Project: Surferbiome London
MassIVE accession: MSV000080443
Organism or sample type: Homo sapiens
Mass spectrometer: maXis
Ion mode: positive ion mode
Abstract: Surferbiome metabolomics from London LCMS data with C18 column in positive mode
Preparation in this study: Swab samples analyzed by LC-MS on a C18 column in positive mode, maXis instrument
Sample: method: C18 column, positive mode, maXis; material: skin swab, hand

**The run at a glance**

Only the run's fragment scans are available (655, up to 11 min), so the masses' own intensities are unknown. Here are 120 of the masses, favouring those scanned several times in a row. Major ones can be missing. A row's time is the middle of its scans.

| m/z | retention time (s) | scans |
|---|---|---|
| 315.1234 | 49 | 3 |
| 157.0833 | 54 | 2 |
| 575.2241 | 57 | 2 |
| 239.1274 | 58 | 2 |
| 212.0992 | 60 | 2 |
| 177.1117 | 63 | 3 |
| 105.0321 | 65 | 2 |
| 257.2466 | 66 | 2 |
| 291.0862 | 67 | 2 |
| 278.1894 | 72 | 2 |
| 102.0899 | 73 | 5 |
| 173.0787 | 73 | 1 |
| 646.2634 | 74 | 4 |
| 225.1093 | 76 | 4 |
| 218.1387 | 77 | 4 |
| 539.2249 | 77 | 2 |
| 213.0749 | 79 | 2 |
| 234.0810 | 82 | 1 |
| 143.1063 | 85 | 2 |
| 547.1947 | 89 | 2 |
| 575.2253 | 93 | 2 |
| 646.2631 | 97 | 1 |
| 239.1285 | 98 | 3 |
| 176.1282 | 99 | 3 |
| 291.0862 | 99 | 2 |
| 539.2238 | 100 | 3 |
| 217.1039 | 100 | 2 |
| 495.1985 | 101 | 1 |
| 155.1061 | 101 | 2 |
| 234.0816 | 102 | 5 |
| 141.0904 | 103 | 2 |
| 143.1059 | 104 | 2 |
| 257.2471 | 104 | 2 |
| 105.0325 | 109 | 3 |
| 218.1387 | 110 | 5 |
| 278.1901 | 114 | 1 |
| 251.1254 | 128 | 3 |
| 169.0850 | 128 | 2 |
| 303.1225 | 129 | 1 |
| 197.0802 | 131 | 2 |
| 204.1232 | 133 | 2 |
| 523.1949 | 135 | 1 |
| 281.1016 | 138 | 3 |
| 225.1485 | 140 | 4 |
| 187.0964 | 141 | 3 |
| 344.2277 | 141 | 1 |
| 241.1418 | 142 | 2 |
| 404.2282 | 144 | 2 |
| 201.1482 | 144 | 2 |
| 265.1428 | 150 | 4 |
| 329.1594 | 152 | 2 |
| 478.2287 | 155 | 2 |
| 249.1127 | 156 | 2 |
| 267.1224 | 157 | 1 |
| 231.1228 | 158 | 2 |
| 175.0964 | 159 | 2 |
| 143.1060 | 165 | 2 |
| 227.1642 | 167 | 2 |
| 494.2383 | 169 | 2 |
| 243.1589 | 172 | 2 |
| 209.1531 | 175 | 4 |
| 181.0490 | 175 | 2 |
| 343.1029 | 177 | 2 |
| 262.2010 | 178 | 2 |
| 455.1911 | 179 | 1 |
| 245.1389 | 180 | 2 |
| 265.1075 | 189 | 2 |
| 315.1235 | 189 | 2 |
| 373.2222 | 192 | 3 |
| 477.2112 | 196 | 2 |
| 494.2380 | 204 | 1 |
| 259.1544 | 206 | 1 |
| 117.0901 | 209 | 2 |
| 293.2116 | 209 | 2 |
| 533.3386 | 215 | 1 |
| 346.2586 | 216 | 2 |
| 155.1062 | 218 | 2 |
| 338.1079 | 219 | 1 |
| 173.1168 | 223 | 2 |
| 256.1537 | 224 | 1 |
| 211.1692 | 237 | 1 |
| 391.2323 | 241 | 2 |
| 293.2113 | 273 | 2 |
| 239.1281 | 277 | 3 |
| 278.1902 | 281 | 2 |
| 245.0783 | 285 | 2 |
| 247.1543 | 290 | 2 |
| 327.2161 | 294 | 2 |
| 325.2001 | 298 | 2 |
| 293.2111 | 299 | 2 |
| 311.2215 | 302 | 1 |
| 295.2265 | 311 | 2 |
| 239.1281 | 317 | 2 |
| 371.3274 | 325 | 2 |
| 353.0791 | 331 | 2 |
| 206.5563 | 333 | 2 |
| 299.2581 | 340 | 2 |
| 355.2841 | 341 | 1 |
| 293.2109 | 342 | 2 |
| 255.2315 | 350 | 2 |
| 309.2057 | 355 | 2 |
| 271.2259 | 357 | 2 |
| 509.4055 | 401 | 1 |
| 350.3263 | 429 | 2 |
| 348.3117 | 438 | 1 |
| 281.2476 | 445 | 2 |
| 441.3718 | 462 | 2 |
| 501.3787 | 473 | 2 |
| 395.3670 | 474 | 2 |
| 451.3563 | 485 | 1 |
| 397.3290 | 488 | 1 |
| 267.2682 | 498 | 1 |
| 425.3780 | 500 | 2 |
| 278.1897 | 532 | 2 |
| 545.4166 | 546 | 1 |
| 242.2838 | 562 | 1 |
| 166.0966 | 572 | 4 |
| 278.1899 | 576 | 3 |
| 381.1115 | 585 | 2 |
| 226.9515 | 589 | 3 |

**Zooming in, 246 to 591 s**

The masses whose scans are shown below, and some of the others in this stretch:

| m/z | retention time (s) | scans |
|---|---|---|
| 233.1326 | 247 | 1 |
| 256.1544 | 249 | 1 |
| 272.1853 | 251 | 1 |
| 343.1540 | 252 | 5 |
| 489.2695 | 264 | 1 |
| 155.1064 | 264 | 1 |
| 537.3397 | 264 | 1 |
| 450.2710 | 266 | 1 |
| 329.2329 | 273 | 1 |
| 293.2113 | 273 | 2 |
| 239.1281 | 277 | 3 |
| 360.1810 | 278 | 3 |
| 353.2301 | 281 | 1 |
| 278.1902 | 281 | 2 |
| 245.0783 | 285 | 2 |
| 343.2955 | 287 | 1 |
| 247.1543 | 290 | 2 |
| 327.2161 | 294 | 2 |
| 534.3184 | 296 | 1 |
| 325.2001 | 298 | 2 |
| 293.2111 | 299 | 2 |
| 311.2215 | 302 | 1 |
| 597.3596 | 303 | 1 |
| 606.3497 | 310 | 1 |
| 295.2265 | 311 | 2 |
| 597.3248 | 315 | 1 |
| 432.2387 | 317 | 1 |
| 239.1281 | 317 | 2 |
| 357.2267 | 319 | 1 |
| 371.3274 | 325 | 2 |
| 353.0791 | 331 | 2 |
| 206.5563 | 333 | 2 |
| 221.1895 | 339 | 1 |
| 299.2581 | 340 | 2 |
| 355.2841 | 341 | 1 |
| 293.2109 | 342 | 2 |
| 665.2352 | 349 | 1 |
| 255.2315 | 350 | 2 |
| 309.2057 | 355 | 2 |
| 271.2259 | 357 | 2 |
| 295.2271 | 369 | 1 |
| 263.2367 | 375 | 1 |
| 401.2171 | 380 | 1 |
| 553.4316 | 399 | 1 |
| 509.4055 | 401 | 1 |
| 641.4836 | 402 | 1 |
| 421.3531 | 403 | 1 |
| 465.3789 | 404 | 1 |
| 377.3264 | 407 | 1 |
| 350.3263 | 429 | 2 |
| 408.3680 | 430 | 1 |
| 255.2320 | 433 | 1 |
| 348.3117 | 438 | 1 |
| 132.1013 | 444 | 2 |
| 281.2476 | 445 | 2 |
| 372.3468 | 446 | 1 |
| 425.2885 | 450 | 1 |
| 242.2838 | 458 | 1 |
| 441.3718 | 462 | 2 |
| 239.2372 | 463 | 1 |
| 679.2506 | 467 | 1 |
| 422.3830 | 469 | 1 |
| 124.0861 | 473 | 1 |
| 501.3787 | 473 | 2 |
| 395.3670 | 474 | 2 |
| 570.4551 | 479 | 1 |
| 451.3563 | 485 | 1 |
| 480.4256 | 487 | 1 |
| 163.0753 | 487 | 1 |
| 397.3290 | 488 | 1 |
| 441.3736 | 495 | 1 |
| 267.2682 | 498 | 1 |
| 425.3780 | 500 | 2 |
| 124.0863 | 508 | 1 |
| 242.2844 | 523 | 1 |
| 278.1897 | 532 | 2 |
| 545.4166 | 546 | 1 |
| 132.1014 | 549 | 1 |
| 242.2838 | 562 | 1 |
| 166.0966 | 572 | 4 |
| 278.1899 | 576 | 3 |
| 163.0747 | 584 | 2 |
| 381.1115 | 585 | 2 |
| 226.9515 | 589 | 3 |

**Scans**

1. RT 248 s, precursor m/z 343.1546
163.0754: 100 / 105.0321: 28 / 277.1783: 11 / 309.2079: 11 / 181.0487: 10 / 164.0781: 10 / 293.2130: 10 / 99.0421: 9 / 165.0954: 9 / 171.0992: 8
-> Assigned product ions: 181.0487 C9H9O4+, 163.0754 C10H11O2+, 105.0321 C7H5O+. Likely Di(propylene glycol) dibenzoate, CC(COCC(C)OC(=O)c1ccccc1)OC(=O)c1ccccc1 or a close isomer (C20H22O5, [M+H]+).
Chance of each structure for C20H22O5 [M+H]+: 0.43 Di(propylene glycol) dibenzoate, CC(COCC(C)OC(=O)c1ccccc1)OC(=O)c1ccccc1 | 0.07 3-(3-benzoyloxypropoxy)propyl benzoate, O=C(OCCCOCCCOC(=O)c1ccccc1)c1ccccc1 | 0.05 2-(2-benzoyloxypropoxy)propyl benzoate, CC(COC(=O)c1ccccc1)OCC(C)OC(=O)c1ccccc1 | 0.45 other

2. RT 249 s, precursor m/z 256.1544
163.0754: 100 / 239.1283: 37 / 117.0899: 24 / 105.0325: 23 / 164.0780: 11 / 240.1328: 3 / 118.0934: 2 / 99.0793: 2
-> Peaks explained: 239.1283 C13H19O4+, 163.0754 C10H11O2+, 117.0899 C6H13O2+, 105.0325 C7H5O+. Composition C13H22NO4+; not identified further.

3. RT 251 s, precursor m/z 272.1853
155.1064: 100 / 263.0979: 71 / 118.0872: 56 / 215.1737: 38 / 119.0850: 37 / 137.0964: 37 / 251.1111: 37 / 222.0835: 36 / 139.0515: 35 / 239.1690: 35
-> Best ion formula, uncertain: C14H26NO4+. Some main peaks are unassigned, so the spectrum may be mixed.

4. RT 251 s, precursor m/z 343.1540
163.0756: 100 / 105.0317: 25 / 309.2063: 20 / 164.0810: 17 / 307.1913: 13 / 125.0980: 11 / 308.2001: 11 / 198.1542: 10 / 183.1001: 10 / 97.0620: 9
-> Likely Di(propylene glycol) dibenzoate, CC(COCC(C)OC(=O)c1ccccc1)OC(=O)c1ccccc1 or a close isomer (C20H22O5, [M+H]+). Some main peaks are unassigned, so the spectrum may be mixed.

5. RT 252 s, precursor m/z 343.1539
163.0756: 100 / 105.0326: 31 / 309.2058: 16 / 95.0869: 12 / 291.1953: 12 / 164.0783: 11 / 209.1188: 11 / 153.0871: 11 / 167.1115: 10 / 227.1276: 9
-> Likely Di(propylene glycol) dibenzoate, CC(COCC(C)OC(=O)c1ccccc1)OC(=O)c1ccccc1 or a close isomer (C20H22O5, [M+H]+).
Chance of each structure for C20H22O5 [M+H]+: 0.43 Di(propylene glycol) dibenzoate, CC(COCC(C)OC(=O)c1ccccc1)OC(=O)c1ccccc1 | 0.07 2-(2-benzoyloxypropoxy)propyl benzoate, CC(COC(=O)c1ccccc1)OCC(C)OC(=O)c1ccccc1 | 0.06 3-(3-benzoyloxypropoxy)propyl benzoate, O=C(OCCCOCCCOC(=O)c1ccccc1)c1ccccc1 | 0.44 other

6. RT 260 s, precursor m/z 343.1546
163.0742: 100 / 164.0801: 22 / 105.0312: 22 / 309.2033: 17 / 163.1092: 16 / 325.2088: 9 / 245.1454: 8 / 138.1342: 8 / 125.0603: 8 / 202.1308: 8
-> [M+H]+ of C20H22O5; a weak lead is Di(propylene glycol) dibenzoate, CC(COCC(C)OC(=O)c1ccccc1)OC(=O)c1ccccc1 or something close to it.
Chance of each structure for C20H22O5 [M+H]+: 0.41 Di(propylene glycol) dibenzoate, CC(COCC(C)OC(=O)c1ccccc1)OC(=O)c1ccccc1 | 0.06 2-(2-benzoyloxypropoxy)propyl benzoate, CC(COC(=O)c1ccccc1)OCC(C)OC(=O)c1ccccc1 | 0.53 other

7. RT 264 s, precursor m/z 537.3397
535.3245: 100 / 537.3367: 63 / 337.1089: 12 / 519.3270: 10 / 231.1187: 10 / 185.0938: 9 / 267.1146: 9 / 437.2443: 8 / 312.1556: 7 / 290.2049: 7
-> Mass differences fit H2O to 519.3270.

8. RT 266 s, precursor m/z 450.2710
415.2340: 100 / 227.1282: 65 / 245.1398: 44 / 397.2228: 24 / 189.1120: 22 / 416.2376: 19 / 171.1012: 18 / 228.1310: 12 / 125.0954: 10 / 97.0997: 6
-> Composition C21H40NO9+; not identified further. Likely class: Glycerolipids.

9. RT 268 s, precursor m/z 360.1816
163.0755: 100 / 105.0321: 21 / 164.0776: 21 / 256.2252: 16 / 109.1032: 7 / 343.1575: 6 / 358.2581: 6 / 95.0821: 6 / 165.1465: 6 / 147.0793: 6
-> Best ion formula, uncertain: C20H26NO5+.

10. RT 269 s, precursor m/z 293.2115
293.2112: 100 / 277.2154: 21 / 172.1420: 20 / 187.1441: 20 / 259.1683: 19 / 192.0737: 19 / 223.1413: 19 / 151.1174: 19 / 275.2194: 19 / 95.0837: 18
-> Best ion formula, uncertain: C18H29O3+. Some main peaks are unassigned, so the spectrum may be mixed.

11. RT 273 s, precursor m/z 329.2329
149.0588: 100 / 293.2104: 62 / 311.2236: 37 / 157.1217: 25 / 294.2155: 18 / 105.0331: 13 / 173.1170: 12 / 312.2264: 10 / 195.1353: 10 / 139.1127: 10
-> Composition C18H33O5+; not identified further.

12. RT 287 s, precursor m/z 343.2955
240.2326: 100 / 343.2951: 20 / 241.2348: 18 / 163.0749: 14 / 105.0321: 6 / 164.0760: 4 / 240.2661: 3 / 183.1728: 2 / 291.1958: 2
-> Formula candidates: C19H39N2O3+ 0.53. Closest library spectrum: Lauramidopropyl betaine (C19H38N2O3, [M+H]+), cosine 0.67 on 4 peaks; too weak to name it.

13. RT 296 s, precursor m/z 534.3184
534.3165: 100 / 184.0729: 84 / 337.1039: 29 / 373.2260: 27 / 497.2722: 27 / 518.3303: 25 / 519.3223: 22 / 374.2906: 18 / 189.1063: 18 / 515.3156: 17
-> Assigned ions: 374.2906 C20H40NO5+, 337.1039 C13H22O8P+, 184.0729 C5H15NO4P+. Best ion formula, uncertain: C26H49NO8P+.

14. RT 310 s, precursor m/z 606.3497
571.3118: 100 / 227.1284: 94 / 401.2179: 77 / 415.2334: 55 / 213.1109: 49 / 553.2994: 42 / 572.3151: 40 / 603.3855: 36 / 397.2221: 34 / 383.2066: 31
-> Assigned product ions: 571.3118 C29H47O11+, 415.2334 C21H35O8+, 401.2179 C20H33O8+, 213.1109 C11H17O4+. Composition C29H52NO12+; not identified further.

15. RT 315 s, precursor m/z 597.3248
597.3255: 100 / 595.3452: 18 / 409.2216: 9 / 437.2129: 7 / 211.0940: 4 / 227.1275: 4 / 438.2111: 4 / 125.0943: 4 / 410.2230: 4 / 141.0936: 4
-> Best ion formula, uncertain: C29H50NaO11+. This ion alone may not settle the call.

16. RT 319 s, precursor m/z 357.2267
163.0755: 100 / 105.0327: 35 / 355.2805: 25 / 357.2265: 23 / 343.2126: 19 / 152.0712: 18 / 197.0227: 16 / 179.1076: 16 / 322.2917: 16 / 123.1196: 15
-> Best ion formula, uncertain: C19H33O6+. Some main peaks are unassigned, so the spectrum may be mixed.

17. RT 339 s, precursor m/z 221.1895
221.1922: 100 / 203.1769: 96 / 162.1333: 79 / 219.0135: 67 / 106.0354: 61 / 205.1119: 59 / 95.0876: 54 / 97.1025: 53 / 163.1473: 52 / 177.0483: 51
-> Mass differences fit H2O to 203.1769. By mass alone: 163.1473 C12H19+.

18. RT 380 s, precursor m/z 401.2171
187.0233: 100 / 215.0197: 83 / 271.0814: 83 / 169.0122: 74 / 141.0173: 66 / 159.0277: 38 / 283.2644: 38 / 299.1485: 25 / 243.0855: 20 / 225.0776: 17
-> Ion C20H33O8+, likely [M+H]+ of C20H32O8; structure open. Likely class: Carboxylic acids and derivatives.

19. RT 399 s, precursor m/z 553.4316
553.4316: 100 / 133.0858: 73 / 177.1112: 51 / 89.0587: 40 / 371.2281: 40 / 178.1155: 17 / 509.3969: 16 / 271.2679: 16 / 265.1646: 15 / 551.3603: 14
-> By mass alone: 133.0858 C6H13O3+, 89.0587 C4H9O2+.

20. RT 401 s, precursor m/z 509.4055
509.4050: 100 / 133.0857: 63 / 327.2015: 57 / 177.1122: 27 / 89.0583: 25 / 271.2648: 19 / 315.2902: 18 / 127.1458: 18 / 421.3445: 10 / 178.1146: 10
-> Best ion formula, uncertain: C27H57O8+. The call may need more than this one scan.
Chance of each structure for C27H56O8 [M+H]+: 0.12 CCCCCCCCCCCCCOCCOCCOCCOCCOCCOCCOCCO | 0.05 CC(C)CCCCCCCCCCOCCOCCOCCOCCOCCOCCOCCO | 0.83 other

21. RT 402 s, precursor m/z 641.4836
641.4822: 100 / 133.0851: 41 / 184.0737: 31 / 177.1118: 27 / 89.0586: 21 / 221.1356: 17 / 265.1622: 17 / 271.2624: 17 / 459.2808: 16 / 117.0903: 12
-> By mass alone: 89.0586 C4H9O2+.

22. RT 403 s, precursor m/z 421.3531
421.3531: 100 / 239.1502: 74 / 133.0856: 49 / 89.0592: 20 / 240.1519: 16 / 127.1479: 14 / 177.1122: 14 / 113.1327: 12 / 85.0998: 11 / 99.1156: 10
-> Ion C23H49O6+, likely [M+H]+ of C23H48O6; structure open. This scan alone may not settle the call.
Chance of each structure for C23H48O6 [M+H]+: 0.40 2-[2-[2-[2-(2-tridecoxyethoxy)ethoxy]ethoxy]ethoxy]ethanol, CCCCCCCCCCCCCOCCOCCOCCOCCOCCO | 0.04 CCCCCCCOCCOCCOCCOCCOCCOCCCCCC | 0.56 other

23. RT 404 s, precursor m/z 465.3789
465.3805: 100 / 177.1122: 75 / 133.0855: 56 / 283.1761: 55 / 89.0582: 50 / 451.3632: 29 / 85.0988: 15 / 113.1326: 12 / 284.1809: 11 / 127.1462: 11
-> By mass alone: 113.1326 C8H17+.

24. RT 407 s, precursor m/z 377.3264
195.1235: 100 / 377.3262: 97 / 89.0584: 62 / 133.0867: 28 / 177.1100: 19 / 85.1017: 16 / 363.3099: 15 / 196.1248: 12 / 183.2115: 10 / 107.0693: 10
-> Composition C21H45O5+; not identified further. This scan alone may not settle the call.

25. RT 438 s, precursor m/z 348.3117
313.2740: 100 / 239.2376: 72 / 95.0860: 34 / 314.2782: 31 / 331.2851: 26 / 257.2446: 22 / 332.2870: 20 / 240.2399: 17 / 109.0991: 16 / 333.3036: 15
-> Mass differences fit H2O + NH3 to 313.2740. A weak lead: MG 16:0, C19H38O4, [M+NH4]+.

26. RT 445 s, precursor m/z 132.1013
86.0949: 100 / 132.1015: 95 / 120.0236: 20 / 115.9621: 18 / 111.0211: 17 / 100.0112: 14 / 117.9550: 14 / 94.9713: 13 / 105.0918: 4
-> Mass differences fit CH2O2 to 86.0949. Best ion formula, uncertain: C6H14NO2+. This scan alone may not settle the call.

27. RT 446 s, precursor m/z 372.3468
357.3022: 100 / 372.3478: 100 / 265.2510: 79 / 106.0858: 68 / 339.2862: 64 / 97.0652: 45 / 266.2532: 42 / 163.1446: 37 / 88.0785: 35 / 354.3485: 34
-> Assigned ions: 106.0858 C4H12NO2+, 97.0652 C6H9O+. Best ion formula, uncertain: C22H46NO3+. Some main peaks are unassigned, so the spectrum may be mixed.

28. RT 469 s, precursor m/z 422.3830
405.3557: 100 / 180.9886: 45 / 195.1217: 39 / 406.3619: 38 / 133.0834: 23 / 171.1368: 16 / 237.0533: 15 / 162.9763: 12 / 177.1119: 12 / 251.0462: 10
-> Mass differences fit NH3 to 405.3557. Fragment formulas: 405.3557 C23H49O5+, 195.1217 C8H19O5+, 171.1368 C10H19O2+. Best ion formula, uncertain: C23H52NO5+.
Chance of each structure for C23H48O5 [M+NH4]+: 0.32 2-[2-[2-(2-pentadecoxyethoxy)ethoxy]ethoxy]ethanol, CCCCCCCCCCCCCCCOCCOCCOCCOCCO | 0.68 other

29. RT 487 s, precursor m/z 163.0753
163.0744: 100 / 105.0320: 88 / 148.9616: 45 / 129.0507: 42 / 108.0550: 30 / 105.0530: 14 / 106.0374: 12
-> Composition C10H11O2+; not identified further. This scan alone may not settle the call.

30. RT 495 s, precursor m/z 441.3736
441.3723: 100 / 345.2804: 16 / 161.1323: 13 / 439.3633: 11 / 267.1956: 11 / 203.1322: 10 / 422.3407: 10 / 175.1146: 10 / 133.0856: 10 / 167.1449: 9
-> Best ion formula, uncertain: C30H49O2+.

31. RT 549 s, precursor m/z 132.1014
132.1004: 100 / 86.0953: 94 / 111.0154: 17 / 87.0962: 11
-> Ion C6H14NO2+, likely [M+H]+ of C6H13NO2; structure open.
Chance of each structure for C6H13NO2 [M+H]+: 0.36 Leucine, CC(C)CC(N)C(=O)O | 0.05 Isoleucine, CCC(C)C(N)C(=O)O | 0.59 other

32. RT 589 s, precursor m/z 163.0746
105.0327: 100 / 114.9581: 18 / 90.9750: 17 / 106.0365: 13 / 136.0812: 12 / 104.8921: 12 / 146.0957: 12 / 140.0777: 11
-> Best ion formula, uncertain: C10H11O2+. This scan alone may not settle the call.
Chance of each structure for C10H10O2 [M+H]+: 0.20 Benzoylacetone, CC(=O)CC(=O)c1ccccc1 | 0.12 Allyl benzoate, C=CCOC(=O)c1ccccc1 | 0.06 [6-(2-methoxyethenyl)cyclohexa-2,4-dien-1-ylidene]methanone, COC=CC1C=CC=CC1=C=O | 0.62 other

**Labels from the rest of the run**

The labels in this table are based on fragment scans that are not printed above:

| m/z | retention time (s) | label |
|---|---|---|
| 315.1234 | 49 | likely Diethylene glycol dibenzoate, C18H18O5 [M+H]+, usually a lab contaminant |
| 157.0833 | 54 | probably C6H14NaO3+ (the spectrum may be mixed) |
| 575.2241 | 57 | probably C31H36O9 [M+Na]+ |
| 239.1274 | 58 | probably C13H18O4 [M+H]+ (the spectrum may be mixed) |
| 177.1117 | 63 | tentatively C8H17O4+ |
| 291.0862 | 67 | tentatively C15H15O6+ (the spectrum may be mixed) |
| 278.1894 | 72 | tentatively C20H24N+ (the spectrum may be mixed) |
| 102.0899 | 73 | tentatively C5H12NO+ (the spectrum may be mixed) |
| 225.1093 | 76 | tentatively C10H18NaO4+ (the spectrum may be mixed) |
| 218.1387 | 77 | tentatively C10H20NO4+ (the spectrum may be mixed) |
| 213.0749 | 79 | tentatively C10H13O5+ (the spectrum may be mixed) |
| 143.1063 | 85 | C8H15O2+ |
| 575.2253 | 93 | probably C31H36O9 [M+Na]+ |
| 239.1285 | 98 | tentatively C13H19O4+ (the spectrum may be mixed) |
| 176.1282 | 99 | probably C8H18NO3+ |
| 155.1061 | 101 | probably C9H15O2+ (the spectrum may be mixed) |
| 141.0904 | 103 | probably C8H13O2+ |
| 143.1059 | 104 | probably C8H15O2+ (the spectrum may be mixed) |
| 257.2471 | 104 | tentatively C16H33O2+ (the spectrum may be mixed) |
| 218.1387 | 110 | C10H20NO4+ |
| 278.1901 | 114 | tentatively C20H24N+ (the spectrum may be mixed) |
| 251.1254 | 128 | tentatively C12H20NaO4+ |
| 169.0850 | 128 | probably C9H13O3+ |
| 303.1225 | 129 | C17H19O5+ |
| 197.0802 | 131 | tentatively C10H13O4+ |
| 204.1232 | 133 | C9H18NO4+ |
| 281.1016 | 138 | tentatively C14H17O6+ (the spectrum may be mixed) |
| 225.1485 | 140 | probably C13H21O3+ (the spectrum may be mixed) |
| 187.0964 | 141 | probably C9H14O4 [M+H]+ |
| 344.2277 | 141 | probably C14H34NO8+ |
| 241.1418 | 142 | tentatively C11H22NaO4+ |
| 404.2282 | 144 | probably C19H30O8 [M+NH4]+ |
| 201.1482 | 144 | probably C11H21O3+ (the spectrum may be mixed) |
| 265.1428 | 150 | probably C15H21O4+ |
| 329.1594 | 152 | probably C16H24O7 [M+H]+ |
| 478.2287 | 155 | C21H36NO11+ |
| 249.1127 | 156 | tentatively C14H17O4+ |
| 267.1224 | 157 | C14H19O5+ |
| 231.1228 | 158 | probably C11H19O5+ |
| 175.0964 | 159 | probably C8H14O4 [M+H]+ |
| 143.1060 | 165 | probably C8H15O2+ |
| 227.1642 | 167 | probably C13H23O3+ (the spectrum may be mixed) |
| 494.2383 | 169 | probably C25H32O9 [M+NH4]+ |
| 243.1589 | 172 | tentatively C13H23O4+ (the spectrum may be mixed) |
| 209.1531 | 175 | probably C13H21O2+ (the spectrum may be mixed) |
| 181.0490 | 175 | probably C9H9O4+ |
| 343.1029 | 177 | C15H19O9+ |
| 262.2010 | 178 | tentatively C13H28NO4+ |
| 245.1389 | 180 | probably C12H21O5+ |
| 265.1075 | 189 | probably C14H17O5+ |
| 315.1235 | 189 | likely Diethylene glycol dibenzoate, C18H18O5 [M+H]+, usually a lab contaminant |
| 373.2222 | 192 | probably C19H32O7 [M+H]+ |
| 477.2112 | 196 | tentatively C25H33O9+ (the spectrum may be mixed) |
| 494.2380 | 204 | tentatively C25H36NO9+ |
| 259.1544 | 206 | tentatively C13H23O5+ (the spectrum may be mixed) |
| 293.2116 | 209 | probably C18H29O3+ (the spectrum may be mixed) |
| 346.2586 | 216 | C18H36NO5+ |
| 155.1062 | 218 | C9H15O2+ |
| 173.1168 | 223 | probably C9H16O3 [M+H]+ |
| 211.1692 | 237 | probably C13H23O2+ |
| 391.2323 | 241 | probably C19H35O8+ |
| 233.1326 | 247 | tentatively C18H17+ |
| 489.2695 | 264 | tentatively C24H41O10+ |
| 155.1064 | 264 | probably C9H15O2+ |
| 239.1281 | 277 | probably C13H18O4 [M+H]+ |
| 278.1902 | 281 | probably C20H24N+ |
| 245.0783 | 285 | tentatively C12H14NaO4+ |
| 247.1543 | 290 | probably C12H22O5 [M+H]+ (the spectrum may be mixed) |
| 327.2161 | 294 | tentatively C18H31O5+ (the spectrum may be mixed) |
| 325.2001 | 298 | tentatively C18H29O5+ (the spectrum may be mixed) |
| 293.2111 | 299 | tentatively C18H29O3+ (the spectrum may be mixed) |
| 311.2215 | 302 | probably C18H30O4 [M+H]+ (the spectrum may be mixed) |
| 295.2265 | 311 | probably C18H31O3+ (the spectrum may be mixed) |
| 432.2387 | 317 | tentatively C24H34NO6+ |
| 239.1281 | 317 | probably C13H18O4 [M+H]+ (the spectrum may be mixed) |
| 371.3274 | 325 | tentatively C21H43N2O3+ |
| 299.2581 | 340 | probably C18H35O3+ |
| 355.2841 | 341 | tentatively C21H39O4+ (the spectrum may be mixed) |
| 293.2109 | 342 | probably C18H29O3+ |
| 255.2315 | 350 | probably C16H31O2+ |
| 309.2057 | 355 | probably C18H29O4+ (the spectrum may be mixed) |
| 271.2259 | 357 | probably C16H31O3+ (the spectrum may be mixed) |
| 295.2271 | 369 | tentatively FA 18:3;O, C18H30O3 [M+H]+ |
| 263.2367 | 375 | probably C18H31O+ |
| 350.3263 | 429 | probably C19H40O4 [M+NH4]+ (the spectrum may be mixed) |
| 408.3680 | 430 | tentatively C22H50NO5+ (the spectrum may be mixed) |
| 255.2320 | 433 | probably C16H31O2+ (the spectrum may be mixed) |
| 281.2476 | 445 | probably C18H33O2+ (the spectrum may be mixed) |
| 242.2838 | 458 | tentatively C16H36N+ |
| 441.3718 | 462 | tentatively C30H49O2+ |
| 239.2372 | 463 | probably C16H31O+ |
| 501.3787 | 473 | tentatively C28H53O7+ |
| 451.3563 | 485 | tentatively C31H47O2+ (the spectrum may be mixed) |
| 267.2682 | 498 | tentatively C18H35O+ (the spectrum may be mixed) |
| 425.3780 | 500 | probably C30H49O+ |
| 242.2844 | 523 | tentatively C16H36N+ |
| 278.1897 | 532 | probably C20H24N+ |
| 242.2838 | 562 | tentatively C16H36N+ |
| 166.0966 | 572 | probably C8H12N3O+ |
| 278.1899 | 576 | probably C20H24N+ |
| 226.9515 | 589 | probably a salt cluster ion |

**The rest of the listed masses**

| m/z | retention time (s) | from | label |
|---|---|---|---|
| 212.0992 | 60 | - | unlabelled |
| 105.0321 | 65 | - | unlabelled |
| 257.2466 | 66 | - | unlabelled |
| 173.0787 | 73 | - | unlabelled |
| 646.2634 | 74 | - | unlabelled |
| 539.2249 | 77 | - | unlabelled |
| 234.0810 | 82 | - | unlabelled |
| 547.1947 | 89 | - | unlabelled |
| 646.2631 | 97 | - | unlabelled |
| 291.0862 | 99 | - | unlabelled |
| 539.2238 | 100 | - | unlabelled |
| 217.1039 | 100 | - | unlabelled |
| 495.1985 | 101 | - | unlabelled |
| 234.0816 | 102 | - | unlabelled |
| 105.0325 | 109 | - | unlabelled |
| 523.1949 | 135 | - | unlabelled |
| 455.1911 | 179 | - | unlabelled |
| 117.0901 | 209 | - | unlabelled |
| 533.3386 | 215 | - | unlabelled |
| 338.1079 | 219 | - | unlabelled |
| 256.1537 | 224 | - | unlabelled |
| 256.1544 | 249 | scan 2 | C13H22NO4+ |
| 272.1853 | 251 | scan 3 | tentatively C14H26NO4+ (the spectrum may be mixed) |
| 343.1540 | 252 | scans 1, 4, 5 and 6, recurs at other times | likely Di(propylene glycol) dibenzoate or an isomer, C20H22O5 [M+H]+, usually a lab contaminant (perhaps background, or a peak's tail) |
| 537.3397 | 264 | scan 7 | unlabelled |
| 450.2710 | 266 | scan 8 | C21H40NO9+ |
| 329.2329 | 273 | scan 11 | C18H33O5+ |
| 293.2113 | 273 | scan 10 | tentatively C18H29O3+ (the spectrum may be mixed) |
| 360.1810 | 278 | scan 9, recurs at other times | tentatively C20H26NO5+ (perhaps background, or a peak's tail) |
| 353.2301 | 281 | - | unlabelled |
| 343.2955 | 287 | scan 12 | unlabelled |
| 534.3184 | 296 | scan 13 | tentatively C26H49NO8P+ |
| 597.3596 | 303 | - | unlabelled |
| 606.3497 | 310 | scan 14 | C29H52NO12+ |
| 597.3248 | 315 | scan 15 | tentatively C29H50NaO11+ |
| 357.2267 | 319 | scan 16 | tentatively C19H33O6+ (the spectrum may be mixed) |
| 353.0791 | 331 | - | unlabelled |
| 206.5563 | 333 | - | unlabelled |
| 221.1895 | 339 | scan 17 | unlabelled |
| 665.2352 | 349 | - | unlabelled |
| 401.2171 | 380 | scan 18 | probably C20H32O8 [M+H]+ |
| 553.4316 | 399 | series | probably a PEG-type polymer or detergent, in a series 44.026 Da apart in neutral mass |
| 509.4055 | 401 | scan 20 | tentatively C27H57O8+, in a PEG-type series, so probably a contaminant |
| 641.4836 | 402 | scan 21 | unlabelled |
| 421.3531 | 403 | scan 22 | probably C23H48O6 [M+H]+, in a PEG-type series, so probably a contaminant |
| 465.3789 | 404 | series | probably a PEG-type polymer or detergent, in a series 44.026 Da apart in neutral mass |
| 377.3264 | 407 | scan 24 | probably C21H45O5+, in a PEG-type series, so probably a contaminant |
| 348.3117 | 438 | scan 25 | tentatively MG 16:0, C19H38O4 [M+NH4]+ |
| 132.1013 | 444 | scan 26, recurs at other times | tentatively C6H14NO2+ (perhaps background, or a peak's tail) |
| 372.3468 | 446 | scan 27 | tentatively C22H46NO3+ (the spectrum may be mixed) |
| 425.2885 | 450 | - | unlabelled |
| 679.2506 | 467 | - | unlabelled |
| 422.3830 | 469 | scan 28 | tentatively C23H52NO5+ |
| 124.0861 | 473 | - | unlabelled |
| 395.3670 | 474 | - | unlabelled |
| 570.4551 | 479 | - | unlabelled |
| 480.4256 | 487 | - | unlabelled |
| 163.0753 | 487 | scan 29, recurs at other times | probably C10H11O2+ (perhaps background, or a peak's tail) |
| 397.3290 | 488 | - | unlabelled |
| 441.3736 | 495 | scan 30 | tentatively C30H49O2+ |
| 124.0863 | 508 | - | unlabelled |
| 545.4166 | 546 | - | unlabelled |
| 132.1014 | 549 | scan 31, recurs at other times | probably C6H13NO2 [M+H]+ (perhaps background, or a peak's tail) |
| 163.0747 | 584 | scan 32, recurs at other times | tentatively C10H11O2+ (perhaps background, or a peak's tail) |
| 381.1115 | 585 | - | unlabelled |